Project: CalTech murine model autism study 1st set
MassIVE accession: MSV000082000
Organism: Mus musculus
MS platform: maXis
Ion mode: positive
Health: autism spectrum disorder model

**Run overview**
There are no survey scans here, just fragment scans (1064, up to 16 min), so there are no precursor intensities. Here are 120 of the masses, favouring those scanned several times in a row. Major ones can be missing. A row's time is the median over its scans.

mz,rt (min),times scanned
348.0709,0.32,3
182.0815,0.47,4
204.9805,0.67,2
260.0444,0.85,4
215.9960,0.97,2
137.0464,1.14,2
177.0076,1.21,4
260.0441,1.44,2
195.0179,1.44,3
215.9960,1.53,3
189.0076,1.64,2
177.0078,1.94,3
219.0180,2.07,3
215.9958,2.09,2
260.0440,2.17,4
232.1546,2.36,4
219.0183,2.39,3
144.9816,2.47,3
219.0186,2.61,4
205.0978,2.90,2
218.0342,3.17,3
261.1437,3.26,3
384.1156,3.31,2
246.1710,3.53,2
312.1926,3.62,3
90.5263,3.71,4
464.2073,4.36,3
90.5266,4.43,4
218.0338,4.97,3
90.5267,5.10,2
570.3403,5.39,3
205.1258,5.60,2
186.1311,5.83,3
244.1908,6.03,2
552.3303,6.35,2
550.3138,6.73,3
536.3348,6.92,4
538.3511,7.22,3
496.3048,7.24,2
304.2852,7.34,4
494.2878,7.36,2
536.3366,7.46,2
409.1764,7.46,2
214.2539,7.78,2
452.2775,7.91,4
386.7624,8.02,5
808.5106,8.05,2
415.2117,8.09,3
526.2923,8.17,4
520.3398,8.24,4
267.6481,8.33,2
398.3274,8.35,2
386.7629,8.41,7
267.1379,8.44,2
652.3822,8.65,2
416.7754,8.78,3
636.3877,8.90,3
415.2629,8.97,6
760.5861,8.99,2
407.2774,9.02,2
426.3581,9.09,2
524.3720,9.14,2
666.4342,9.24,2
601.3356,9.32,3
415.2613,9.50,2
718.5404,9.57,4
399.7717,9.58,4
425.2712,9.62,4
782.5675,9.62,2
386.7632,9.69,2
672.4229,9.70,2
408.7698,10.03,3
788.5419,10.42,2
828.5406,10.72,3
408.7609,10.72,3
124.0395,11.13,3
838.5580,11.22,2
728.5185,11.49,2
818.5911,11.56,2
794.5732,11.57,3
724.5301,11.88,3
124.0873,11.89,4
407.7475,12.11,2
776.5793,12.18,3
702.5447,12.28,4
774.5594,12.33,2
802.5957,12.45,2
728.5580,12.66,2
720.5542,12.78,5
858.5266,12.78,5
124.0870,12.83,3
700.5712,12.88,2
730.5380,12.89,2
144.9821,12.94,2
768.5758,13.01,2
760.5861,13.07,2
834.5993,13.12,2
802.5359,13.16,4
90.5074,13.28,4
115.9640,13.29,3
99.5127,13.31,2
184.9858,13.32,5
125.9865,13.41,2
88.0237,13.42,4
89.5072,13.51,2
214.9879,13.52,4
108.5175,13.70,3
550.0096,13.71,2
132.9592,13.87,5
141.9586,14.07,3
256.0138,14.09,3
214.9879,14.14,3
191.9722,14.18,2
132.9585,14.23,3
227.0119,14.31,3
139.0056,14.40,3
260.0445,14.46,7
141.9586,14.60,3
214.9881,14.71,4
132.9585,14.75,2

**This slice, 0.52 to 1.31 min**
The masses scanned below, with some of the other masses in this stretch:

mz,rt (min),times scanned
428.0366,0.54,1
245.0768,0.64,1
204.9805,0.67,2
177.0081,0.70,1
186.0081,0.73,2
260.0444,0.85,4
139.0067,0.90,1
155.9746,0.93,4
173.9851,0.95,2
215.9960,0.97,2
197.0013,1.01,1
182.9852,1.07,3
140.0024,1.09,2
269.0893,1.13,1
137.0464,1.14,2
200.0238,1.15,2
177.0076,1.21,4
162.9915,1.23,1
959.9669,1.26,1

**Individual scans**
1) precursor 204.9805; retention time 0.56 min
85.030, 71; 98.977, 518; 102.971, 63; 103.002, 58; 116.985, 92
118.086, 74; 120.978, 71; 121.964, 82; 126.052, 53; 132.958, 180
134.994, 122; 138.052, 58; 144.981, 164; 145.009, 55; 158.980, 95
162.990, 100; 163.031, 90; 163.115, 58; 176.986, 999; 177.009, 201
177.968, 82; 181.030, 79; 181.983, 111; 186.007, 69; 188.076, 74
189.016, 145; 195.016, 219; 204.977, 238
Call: Neutral losses: CO to 176.986.

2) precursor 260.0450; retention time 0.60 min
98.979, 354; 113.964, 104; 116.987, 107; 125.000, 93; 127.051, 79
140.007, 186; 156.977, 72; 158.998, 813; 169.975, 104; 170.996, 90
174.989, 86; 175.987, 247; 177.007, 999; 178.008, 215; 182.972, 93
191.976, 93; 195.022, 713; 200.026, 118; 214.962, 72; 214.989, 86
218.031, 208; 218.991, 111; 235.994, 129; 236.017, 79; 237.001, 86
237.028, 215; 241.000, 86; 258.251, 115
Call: Reads as calcium adduct ion (CaC8H14NO6+). This scan alone may not settle the call.

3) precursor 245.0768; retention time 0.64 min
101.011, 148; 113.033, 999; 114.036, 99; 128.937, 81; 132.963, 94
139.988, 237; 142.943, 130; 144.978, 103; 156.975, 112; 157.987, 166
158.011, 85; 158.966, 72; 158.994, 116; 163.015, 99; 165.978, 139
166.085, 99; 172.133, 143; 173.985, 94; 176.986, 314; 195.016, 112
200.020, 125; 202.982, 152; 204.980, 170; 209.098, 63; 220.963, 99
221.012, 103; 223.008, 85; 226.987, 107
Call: Tentative composition C9H13N2O6+. Some main peaks are unassigned, so the spectrum may be mixed.

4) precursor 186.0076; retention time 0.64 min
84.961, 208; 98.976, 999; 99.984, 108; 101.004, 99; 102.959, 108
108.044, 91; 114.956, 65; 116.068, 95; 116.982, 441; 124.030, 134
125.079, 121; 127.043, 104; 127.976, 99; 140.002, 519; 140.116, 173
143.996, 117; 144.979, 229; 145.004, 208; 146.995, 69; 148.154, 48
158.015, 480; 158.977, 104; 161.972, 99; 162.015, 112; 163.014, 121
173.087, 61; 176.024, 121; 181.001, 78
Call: Reads as calcium adduct ion (CaC6H7N2ONa+).

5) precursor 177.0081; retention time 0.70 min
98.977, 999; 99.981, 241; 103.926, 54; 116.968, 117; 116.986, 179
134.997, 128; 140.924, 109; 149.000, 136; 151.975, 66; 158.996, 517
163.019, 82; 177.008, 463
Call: Likely inorganic or metal-containing ion.

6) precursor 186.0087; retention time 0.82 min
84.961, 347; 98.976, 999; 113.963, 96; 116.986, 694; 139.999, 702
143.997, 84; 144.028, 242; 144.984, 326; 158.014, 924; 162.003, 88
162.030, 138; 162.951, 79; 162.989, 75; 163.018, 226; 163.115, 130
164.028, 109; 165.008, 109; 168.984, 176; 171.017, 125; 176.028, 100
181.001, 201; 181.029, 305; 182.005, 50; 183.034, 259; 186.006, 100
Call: Tentative composition C5H7FNNaO2P+.
Peaks: 144.984 = C5H3FO2P+

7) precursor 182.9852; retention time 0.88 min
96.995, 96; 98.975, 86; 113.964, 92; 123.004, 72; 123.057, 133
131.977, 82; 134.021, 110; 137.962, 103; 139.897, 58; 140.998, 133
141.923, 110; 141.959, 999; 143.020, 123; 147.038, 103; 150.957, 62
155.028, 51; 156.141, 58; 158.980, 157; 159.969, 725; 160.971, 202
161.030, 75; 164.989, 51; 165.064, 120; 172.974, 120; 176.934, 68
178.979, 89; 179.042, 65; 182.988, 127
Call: Likely inorganic or metal-containing ion. This scan alone may not settle the call.

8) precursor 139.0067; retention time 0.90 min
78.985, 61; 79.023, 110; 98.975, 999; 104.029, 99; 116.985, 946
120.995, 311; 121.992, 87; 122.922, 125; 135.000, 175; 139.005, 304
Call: Tentative composition C3H7O4S+.

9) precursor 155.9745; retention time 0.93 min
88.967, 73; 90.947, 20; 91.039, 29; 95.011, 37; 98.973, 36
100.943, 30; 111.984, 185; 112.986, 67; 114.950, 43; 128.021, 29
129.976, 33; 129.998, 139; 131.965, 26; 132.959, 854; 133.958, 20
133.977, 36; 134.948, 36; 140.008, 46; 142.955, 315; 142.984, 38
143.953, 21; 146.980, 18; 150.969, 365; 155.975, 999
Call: Likely inorganic or metal-containing ion.

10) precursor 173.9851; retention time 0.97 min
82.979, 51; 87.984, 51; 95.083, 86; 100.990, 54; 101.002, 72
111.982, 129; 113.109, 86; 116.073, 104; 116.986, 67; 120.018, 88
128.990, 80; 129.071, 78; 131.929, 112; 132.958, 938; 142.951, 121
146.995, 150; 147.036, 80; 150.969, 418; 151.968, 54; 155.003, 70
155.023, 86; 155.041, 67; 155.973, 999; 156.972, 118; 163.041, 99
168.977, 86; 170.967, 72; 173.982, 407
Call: Likely inorganic or metal-containing ion.

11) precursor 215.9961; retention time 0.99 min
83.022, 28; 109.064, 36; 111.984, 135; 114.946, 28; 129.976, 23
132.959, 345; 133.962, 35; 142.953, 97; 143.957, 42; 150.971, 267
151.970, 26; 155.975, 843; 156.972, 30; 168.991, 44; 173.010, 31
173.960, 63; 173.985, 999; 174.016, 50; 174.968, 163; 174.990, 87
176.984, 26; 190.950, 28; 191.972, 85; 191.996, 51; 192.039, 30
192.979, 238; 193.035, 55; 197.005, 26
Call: Likely inorganic or metal-containing ion.

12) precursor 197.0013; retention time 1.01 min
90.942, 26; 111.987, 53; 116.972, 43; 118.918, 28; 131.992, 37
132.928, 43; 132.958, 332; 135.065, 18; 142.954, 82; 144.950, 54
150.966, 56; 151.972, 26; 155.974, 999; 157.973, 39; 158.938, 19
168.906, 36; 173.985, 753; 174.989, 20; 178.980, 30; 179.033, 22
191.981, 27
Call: Likely inorganic or metal-containing ion.

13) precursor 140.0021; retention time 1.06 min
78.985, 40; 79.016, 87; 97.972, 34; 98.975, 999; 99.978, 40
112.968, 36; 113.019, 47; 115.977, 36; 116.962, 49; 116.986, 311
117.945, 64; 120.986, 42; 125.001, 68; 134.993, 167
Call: Likely inorganic or metal-containing ion.

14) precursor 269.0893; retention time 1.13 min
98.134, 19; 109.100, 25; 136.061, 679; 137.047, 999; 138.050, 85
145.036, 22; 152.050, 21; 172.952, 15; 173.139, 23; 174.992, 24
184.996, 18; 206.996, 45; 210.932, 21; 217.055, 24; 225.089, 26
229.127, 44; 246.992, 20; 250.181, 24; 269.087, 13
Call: [M+H]+ of C10H12N4O5, probably Inosine, O=c1nc[nH]c2c1ncn2C1OC(CO)C(O)C1O. Class: Purine nucleosides.
Peaks: 269.087 = precursor; 137.047 = C7H7NO2+•
Ranked candidates for C10H12N4O5 [M+H]+: Inosine, O=c1nc[nH]c2c1ncn2C1OC(CO)C(O)C1O: 89%; none of these: 11%

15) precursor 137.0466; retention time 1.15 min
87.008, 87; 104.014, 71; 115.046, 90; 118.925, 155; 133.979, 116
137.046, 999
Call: Tentative composition C5H5N4O+. This scan alone may not settle the call.

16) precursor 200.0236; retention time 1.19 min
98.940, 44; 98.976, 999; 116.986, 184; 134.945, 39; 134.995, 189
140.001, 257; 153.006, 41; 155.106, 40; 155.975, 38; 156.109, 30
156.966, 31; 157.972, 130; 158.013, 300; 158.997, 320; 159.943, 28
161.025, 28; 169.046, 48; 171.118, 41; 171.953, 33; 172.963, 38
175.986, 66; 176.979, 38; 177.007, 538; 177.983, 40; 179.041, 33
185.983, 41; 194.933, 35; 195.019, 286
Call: Reads as calcium adduct ion (CaC6H10NO4+).

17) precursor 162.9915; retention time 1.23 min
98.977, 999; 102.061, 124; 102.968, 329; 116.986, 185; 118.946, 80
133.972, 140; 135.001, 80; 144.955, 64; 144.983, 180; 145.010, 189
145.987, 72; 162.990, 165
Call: Likely inorganic or metal-containing ion. This scan alone may not settle the call.

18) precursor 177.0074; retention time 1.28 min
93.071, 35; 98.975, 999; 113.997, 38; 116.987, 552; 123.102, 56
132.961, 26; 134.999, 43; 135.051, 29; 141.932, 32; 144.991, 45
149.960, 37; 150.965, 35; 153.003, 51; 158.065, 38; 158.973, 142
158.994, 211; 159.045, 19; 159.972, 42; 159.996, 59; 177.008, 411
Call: Likely inorganic or metal-containing ion.

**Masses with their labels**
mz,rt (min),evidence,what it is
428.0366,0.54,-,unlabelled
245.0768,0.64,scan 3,tentatively C9H13N2O6+ (the spectrum may be mixed)
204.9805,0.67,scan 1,unlabelled
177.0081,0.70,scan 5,probably an inorganic or metal-containing ion
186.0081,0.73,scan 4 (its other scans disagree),probably a calcium adduct ion
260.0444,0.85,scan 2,probably a calcium adduct ion
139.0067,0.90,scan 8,tentatively C3H7O4S+
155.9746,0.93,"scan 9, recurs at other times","probably an inorganic or metal-containing ion (perhaps background, or a peak's tail)"
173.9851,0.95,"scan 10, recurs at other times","probably an inorganic or metal-containing ion (perhaps background, or a peak's tail)"
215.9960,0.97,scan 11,probably an inorganic or metal-containing ion
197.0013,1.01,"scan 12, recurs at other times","probably an inorganic or metal-containing ion (perhaps background, or a peak's tail)"
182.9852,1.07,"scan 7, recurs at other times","probably an inorganic or metal-containing ion (perhaps background, or a peak's tail)"
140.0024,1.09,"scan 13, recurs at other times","probably an inorganic or metal-containing ion (perhaps background, or a peak's tail)"
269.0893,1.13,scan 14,"likely Inosine, C10H12N4O5 [M+H]+"
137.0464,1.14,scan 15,tentatively C5H5N4O+
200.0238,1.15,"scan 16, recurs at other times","probably a calcium adduct ion (perhaps background, or a peak's tail)"
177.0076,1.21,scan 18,probably an inorganic or metal-containing ion
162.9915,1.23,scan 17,probably an inorganic or metal-containing ion
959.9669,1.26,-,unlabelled